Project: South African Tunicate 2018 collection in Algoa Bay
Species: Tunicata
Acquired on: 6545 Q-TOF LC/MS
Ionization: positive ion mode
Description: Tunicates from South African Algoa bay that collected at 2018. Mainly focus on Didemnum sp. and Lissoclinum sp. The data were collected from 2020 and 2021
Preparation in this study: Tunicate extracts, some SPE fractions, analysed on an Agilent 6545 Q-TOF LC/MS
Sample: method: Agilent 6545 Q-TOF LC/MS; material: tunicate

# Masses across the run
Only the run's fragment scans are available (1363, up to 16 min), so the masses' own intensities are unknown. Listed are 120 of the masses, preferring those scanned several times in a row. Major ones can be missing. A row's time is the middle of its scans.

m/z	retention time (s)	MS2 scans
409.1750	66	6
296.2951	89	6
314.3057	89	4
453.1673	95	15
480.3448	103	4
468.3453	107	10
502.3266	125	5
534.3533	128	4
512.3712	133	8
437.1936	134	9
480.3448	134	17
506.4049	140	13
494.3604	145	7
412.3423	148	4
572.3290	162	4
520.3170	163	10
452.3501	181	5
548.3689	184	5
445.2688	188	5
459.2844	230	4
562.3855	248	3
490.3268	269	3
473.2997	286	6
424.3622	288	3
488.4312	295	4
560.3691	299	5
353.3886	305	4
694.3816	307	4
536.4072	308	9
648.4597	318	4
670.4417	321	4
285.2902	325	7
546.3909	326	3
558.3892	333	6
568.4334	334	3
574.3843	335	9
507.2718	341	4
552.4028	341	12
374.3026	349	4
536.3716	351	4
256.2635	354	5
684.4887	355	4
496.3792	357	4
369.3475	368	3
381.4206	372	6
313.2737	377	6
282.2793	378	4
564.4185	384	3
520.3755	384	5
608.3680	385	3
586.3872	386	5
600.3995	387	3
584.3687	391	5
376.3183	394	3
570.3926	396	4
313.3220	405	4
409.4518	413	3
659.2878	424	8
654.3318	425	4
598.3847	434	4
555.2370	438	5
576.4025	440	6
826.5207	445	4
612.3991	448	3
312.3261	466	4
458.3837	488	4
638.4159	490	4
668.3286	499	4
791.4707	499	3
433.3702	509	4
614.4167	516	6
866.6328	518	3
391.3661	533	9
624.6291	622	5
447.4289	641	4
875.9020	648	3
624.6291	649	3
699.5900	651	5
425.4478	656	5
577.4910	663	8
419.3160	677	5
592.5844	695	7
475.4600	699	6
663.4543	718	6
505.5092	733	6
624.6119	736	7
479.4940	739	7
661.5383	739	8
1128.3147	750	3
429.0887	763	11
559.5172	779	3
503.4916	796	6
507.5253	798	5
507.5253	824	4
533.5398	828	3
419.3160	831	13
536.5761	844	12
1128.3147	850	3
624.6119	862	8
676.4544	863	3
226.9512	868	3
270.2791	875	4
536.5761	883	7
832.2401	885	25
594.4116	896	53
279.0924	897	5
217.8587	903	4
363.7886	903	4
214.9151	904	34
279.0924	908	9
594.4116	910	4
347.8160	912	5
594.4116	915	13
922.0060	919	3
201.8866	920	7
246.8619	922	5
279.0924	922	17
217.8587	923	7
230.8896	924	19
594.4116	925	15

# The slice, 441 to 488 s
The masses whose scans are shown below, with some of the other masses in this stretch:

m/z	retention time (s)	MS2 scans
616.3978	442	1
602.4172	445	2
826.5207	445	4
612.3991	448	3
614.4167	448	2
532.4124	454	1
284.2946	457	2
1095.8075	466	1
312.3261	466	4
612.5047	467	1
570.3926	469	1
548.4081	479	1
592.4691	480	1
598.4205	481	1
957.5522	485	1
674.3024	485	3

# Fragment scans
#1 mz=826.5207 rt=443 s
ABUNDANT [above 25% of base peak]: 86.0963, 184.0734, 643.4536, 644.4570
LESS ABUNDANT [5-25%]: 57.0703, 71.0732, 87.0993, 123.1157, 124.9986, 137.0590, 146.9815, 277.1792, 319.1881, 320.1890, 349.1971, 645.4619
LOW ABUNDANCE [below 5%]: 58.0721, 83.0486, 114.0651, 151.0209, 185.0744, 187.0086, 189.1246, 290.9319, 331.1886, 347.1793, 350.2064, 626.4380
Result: C42H78NNaO11P+; most likely C42H78NO11P as [M+Na]+. No structure assigned. Confidence 0.88. Likely class: Glycerophospholipids.
Peak formulas, by exact mass:
m/z 57.0703 C4H9+
m/z 86.0963 C5H12N+
m/z 123.1157 C9H15+
m/z 137.0590 C8H9O2+
m/z 146.9815 C2H5NaO4P+
m/z 277.1792 C17H25O3+
m/z 349.1971 C18H30NaO5+
Candidates for C42H78NO11P [M+Na]+, with the chance of each:
CCCCCCCCCCCCCCCC(=O)OCC(COP(=O)([O-])OCC[N+](C)(C)C)OC(=O)CC=CCC1C(O)CC(O)C1C=CC(O)CCCCC 20%
CCCCC=CCCCCCCCC(=O)OCC(COP(=O)([O-])OCC[N+](C)(C)C)OC(=O)CCCCCCC1C(O)CC(O)C1C=CC(O)CCCCC 10%
CCCCC=CCCCCCCCC(=O)OC(COC(=O)CCCCCCC1C(O)CC(O)C1C=CC(O)CCCCC)COP(=O)([O-])OCC[N+](C)(C)C 7%
CCCCCCCCCCCCCCCC(=O)OC(COC(=O)CC=CCC1C(O)CC(O)C1C=CC(O)CCCCC)COP(=O)([O-])OCC[N+](C)(C)C 7%
something else 56%

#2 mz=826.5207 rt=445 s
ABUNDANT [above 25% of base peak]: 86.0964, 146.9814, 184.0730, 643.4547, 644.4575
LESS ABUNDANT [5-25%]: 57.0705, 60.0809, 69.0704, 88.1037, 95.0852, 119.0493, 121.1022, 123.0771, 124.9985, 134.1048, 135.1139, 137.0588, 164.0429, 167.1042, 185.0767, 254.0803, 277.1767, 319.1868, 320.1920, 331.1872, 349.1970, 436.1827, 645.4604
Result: C42H78NNaO11P+; most likely C42H78NO11P as [M+Na]+. No structure assigned. Confidence 0.88. Likely class: Glycerophospholipids.
Peak formulas, by exact mass:
m/z 57.0705 C4H9+
m/z 60.0809 C3H10N+
m/z 69.0704 C5H9+
m/z 86.0964 C5H12N+
m/z 95.0852 C7H11+
m/z 119.0493 C8H7O+
m/z 123.0771 C6H12NaO+
m/z 137.0588 C8H9O2+
m/z 146.9814 C2H5NaO4P+
m/z 167.1042 C8H16NaO2+
m/z 254.0803 C15H12NO3+
m/z 277.1767 C15H26NaO3+
m/z 319.1868 C17H28NaO4+
m/z 349.1970 C18H30NaO5+
Candidates for C42H78NO11P [M+Na]+, with the chance of each:
CCCCCCCCCCCCCCCC(=O)OCC(COP(=O)([O-])OCC[N+](C)(C)C)OC(=O)CC=CCC1C(O)CC(O)C1C=CC(O)CCCCC 20%
CCCCC=CCCCCCCCC(=O)OCC(COP(=O)([O-])OCC[N+](C)(C)C)OC(=O)CCCCCCC1C(O)CC(O)C1C=CC(O)CCCCC 10%
CCCCC=CCCCCCCCC(=O)OC(COC(=O)CCCCCCC1C(O)CC(O)C1C=CC(O)CCCCC)COP(=O)([O-])OCC[N+](C)(C)C 7%
CCCCCCCCCCCCCCCC(=O)OC(COC(=O)CC=CCC1C(O)CC(O)C1C=CC(O)CCCCC)COP(=O)([O-])OCC[N+](C)(C)C 7%
something else 56%

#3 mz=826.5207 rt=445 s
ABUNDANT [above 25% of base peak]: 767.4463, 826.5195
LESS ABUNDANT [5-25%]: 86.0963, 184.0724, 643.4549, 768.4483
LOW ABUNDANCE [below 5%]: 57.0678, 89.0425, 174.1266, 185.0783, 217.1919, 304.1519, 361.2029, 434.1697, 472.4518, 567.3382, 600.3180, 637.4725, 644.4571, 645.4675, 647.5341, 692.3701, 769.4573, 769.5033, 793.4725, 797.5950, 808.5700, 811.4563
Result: C42H78NNaO11P+; most likely C42H78NO11P as [M+Na]+. No structure assigned. Confidence 0.72. Likely class: Glycerophospholipids.
Peak formulas, by exact mass:
m/z 86.0963 C5H12N+
m/z 174.1266 C12H16N+
m/z 767.4463 C39H69NaO11P+ (loss of C3H9N)
m/z 768.4483 C39H70NaO11P+•
m/z 769.4573 C39H71NaO11P+ (loss of C3H7N)
m/z 826.5195 C42H78NNaO11P+ (precursor)

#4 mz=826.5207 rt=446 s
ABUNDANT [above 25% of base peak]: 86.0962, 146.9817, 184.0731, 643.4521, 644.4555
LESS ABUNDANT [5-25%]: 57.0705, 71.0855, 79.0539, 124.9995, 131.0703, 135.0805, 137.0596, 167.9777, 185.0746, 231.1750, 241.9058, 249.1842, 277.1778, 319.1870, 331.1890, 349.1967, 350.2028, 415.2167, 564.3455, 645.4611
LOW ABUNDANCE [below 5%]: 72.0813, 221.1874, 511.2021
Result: The ion is C42H78NNaO11P+. Confidence 0.93. Likely class: Glycerophospholipids.
Peak formulas, by exact mass:
m/z 57.0705 C4H9+
m/z 71.0855 C5H11+
m/z 72.0813 C4H10N+
m/z 79.0539 C6H7+
m/z 86.0962 C5H12N+
m/z 131.0703 C6H11O3+
m/z 135.0805 C9H11O+
m/z 137.0596 C8H9O2+
m/z 146.9817 C2H5NaO4P+
m/z 167.9777 C2H2NO8+
m/z 221.1874 C13H26NaO+
m/z 231.1750 C16H23O+
m/z 249.1842 C16H25O2+
m/z 319.1870 C17H28NaO4+
m/z 349.1967 C18H30NaO5+

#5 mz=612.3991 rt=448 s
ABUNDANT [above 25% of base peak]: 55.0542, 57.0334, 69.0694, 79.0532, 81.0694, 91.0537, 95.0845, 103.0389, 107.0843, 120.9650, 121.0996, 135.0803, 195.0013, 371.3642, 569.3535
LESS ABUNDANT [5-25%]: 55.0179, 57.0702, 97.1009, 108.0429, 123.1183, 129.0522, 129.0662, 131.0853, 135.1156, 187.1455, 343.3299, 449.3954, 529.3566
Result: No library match. No formula scored well. By mass alone: 135.1156 C10H15+, 135.0803 C9H11O+, 131.0853 C10H11+, 103.0389 C4H7O3+, 97.1009 C7H13+, 95.0845 C7H11+, 91.0537 C7H7+, 81.0694 C6H9+, 79.0532 C6H7+, 69.0694 C5H9+, 57.0702 C4H9+, 57.0334 C3H5O+, 55.0542 C4H7+, 55.0179 C3H3O+.

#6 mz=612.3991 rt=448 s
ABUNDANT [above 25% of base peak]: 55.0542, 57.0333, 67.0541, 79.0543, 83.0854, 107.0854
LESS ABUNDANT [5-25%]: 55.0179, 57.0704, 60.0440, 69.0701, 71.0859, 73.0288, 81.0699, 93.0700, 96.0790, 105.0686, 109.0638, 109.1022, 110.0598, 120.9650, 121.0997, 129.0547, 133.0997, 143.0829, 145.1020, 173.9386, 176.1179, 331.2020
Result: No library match. No formula scored well. By mass alone: 129.0547 C6H9O3+, 107.0854 C8H11+, 93.0700 C7H9+, 83.0854 C6H11+, 81.0699 C6H9+, 79.0543 C6H7+, 73.0288 C3H5O2+, 71.0859 C5H11+, 69.0701 C5H9+, 67.0541 C5H7+, 60.0440 C2H6NO+, 57.0704 C4H9+, 57.0333 C3H5O+, 55.0542 C4H7+, 55.0179 C3H3O+.

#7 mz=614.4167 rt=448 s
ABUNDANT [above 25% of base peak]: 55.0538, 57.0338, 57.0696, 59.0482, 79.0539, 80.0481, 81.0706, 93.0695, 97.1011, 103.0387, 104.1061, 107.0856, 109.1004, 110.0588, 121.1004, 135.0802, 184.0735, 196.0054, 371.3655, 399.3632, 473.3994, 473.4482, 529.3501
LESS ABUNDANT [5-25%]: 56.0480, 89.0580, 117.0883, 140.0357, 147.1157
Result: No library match. Tentative formulas, best first: C31H62NNaO7P+ 0.19. By mass alone: 147.1157 C11H15+, 121.1004 C9H13+, 109.1004 C8H13+, 107.0856 C8H11+, 104.1061 C5H14NO+, 103.0387 C4H7O3+, 97.1011 C7H13+, 93.0695 C7H9+, 81.0706 C6H9+, 79.0539 C6H7+, 59.0482 C3H7O+, 57.0696 C4H9+, 57.0338 C3H5O+, 55.0538 C4H7+.

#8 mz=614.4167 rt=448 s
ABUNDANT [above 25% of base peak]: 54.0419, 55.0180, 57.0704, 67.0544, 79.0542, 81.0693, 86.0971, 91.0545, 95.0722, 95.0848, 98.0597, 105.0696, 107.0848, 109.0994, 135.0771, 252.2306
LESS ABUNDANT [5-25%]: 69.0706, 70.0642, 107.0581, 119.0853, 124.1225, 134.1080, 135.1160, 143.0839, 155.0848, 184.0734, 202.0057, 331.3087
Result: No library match. Tentative formulas, best first: C31H62NNaO7P+ 0.20. By mass alone: 155.0848 C12H11+, 135.1160 C10H15+, 119.0853 C9H11+, 107.0848 C8H11+, 105.0696 C8H9+, 95.0848 C7H11+, 91.0545 C7H7+, 86.0971 C5H12N+, 81.0693 C6H9+, 79.0542 C6H7+, 70.0642 C4H8N+, 69.0706 C5H9+, 67.0544 C5H7+, 57.0704 C4H9+, 55.0180 C3H3O+.

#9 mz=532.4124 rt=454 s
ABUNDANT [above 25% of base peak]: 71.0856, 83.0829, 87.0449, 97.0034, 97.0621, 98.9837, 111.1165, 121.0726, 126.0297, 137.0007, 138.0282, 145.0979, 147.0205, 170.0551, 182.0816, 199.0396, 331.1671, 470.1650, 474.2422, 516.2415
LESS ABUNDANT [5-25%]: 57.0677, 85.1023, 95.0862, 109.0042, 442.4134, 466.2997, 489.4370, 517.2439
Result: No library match. No formula scored well. By mass alone: 170.0551 C6H8N3O3+, 111.1165 C8H15+, 95.0862 C7H11+, 71.0856 C5H11+.

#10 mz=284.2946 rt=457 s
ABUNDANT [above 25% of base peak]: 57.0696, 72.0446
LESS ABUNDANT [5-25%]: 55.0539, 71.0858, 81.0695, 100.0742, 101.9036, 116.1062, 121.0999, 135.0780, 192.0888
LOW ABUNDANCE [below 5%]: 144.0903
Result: Tentatively N,N-dimethylhexadecanamide, CCCCCCCCCCCCCCCC(=O)N(C)C or a related isomer (C18H37NO, [M+H]+). Confidence 0.58. Likely class: Fatty Acyls.
Peak formulas, by exact mass:
m/z 55.0539 C4H7+
m/z 57.0696 C4H9+
m/z 71.0858 C5H11+
m/z 72.0446 C3H6NO+
m/z 81.0695 C6H9+
m/z 116.1062 C6H14NO+ (loss of C12H24)
m/z 121.0999 C9H13+

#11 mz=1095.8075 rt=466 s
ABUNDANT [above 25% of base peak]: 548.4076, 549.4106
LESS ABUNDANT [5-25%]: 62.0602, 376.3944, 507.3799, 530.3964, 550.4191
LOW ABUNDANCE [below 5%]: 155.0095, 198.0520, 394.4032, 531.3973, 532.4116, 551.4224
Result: Tentative composition C65H112N2O9P+. Some main peaks are unassigned, so the spectrum may be mixed.

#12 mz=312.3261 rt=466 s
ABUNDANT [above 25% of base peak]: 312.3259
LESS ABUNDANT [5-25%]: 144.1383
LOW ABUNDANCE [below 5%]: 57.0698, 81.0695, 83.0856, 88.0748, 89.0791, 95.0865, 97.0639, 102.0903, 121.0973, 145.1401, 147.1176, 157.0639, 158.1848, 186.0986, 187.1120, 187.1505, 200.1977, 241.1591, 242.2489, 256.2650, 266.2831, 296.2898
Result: C20H42NO+; most likely C20H41NO as [M+H]+. No structure assigned. Confidence 0.91.
Peak formulas, by exact mass:
m/z 57.0698 C4H9+
m/z 81.0695 C6H9+
m/z 83.0856 C6H11+
m/z 88.0748 C4H10NO+
m/z 97.0639 C6H9O+
m/z 102.0903 C5H12NO+
m/z 144.1383 C8H18NO+ (loss of C12H24)
m/z 266.2831 C18H36N+ (loss of C2H6O)
m/z 312.3259 C20H42NO+ (precursor)
Candidates for C20H41NO [M+H]+, with the chance of each:
N-dodecyloctanamide, CCCCCCCCCCCCNC(=O)CCCCCCC 24%
something else 76%

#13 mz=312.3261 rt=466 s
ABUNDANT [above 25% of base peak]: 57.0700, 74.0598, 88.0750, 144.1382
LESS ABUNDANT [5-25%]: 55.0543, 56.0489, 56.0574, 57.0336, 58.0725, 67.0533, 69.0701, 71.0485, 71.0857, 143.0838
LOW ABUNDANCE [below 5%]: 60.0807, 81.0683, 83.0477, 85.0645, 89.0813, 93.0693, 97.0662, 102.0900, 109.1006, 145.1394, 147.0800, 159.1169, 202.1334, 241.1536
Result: C20H42NO+; most likely C20H41NO as [M+H]+. No structure assigned. Confidence 0.95.
Peak formulas, by exact mass:
m/z 55.0543 C4H7+
m/z 56.0489 C3H6N+
m/z 57.0336 C3H5O+
m/z 57.0700 C4H9+
m/z 60.0807 C3H10N+
m/z 67.0533 C5H7+
m/z 69.0701 C5H9+
m/z 71.0485 C4H7O+
m/z 71.0857 C5H11+
m/z 74.0598 C3H8NO+
m/z 85.0645 C5H9O+
m/z 88.0750 C4H10NO+
m/z 109.1006 C8H13+
m/z 144.1382 C8H18NO+ (loss of C12H24)
Candidates for C20H41NO [M+H]+, with the chance of each:
N-dodecyloctanamide, CCCCCCCCCCCCNC(=O)CCCCCCC 28%
something else 72%

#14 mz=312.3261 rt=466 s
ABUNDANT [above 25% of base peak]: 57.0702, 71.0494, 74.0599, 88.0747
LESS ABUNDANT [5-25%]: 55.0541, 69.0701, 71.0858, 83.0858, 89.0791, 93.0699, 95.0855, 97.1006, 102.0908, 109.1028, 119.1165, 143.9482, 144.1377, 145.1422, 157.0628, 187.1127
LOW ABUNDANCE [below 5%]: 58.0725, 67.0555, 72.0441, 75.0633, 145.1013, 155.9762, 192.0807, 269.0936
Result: Tentatively Icosanamide, CCCCCCCCCCCCCCCCCCCC(N)=O or a related isomer (C20H41NO, [M+H]+). Confidence 0.52. Likely class: Fatty Acyls.
Peak formulas, by exact mass:
m/z 55.0541 C4H7+
m/z 57.0702 C4H9+
m/z 69.0701 C5H9+
m/z 71.0494 C4H7O+
m/z 71.0858 C5H11+
m/z 74.0599 C3H8NO+
m/z 83.0858 C6H11+
m/z 88.0747 C4H10NO+
m/z 93.0699 C7H9+
m/z 95.0855 C7H11+
m/z 97.1006 C7H13+
m/z 102.0908 C5H12NO+
m/z 144.1377 C8H18NO+ (loss of C12H24)
Candidates for C20H41NO [M+H]+, with the chance of each:
Icosanamide, CCCCCCCCCCCCCCCCCCCC(N)=O 17%
something else 83%

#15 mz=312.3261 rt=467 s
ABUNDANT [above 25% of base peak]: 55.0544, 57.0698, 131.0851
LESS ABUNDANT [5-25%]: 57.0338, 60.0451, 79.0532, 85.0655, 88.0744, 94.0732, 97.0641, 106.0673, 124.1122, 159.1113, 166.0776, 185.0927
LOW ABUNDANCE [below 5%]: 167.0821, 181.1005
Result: Tentative composition C20H42NO+. Confidence 0.88.
Peak formulas, by exact mass:
m/z 55.0544 C4H7+
m/z 57.0338 C3H5O+
m/z 57.0698 C4H9+
m/z 60.0451 C2H6NO+
m/z 79.0532 C6H7+
m/z 85.0655 C5H9O+
m/z 97.0641 C6H9O+
m/z 124.1122 C8H14N+
Candidates for C20H41NO [M+H]+, with the chance of each:
Icosanamide, CCCCCCCCCCCCCCCCCCCC(N)=O 16%
4-hexadecylmorpholine, CCCCCCCCCCCCCCCCN1CCOCC1 9%
N-octadecylacetamide, CCCCCCCCCCCCCCCCCCNC(C)=O 4%
something else 71%

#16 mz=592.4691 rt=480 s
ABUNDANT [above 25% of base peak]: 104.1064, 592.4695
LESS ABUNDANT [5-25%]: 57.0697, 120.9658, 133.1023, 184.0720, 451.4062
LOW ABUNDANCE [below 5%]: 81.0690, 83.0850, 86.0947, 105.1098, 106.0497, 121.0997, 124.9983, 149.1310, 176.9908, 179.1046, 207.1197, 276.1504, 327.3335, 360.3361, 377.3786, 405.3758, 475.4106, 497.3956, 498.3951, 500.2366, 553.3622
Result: Probably LPC O-24:1, C32H66NO6P, as [M+H]+. Confidence 0.75.
Peak formulas, by exact mass:
m/z 57.0697 C4H9+
m/z 104.1064 C5H14NO+
m/z 106.0497 C3H8NO3+
m/z 184.0720 C5H15NO4P+
m/z 475.4106 C31H55O3+
m/z 592.4695 C32H67NO6P+ (precursor)

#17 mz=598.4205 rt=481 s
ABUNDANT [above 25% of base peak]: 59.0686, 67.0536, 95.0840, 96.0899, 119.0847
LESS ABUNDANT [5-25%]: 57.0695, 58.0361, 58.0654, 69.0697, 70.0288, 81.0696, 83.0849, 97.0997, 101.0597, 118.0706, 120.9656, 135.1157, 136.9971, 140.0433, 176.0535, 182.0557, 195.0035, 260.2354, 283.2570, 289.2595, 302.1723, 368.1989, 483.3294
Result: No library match. No formula scored well. By mass alone: 135.1157 C10H15+, 119.0847 C9H11+, 101.0597 C5H9O2+, 83.0849 C6H11+, 81.0696 C6H9+, 70.0288 C3H4NO+, 69.0697 C5H9+, 67.0536 C5H7+, 58.0654 C3H8N+, 57.0695 C4H9+.

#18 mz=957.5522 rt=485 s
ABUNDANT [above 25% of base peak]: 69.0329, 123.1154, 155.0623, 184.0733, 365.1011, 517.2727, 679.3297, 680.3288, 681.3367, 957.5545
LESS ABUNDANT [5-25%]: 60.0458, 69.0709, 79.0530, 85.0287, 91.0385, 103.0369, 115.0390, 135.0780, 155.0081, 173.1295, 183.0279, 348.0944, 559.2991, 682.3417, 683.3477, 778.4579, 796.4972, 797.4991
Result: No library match. No formula scored well. By mass alone: 115.0390 C5H7O3+, 91.0385 C3H7O3+, 85.0287 C4H5O2+.

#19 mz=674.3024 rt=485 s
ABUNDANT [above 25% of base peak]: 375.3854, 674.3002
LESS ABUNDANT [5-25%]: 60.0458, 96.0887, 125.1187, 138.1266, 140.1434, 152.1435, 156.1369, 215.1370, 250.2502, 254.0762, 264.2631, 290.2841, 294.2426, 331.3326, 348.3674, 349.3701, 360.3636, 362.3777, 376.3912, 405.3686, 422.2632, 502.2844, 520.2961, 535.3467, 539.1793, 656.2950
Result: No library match. No formula scored well. By mass alone: 152.1435 C10H18N+, 140.1434 C9H18N+, 138.1266 C9H16N+.

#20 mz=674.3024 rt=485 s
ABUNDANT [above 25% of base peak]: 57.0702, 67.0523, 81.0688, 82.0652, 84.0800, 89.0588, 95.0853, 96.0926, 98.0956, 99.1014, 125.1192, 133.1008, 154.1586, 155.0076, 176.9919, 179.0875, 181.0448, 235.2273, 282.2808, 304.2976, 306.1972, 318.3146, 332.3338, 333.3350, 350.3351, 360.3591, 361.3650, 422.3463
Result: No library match. No formula scored well. By mass alone: 154.1586 C10H20N+, 133.1008 C10H13+, 98.0956 C6H12N+, 95.0853 C7H11+, 89.0588 C4H9O2+, 84.0800 C5H10N+, 82.0652 C5H8N+, 81.0688 C6H9+, 57.0702 C4H9+.

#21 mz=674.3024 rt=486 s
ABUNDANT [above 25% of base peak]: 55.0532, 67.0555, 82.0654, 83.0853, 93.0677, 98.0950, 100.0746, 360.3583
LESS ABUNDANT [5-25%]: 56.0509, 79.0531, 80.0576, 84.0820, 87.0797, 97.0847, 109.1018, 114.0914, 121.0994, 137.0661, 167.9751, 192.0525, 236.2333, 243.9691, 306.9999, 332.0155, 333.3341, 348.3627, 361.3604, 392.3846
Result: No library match. No formula scored well. By mass alone: 114.0914 C6H12NO+, 109.1018 C8H13+, 83.0853 C6H11+, 82.0654 C5H8N+, 55.0532 C4H7+.

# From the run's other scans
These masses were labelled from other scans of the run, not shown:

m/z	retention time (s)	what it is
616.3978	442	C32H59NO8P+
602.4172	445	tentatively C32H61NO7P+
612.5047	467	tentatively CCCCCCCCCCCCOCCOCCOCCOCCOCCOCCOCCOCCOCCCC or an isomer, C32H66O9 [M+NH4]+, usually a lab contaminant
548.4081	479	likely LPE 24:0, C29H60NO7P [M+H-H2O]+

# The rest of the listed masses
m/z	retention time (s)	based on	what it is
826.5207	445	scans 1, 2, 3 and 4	probably C42H78NO11P [M+Na]+
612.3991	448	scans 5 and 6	unlabelled
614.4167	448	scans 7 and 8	unlabelled
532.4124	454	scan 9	unlabelled
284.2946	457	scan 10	tentatively N,N-dimethylhexadecanamide or an isomer, C18H37NO [M+H]+, usually a lab contaminant
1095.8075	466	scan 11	tentatively C65H112N2O9P+ (the spectrum may be mixed)
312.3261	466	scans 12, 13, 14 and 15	tentatively Icosanamide or an isomer, C20H41NO [M+H]+
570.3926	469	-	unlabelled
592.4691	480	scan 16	likely LPC O-24:1, C32H66NO6P [M+H]+
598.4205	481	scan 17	unlabelled
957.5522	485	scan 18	unlabelled
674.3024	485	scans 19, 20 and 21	unlabelled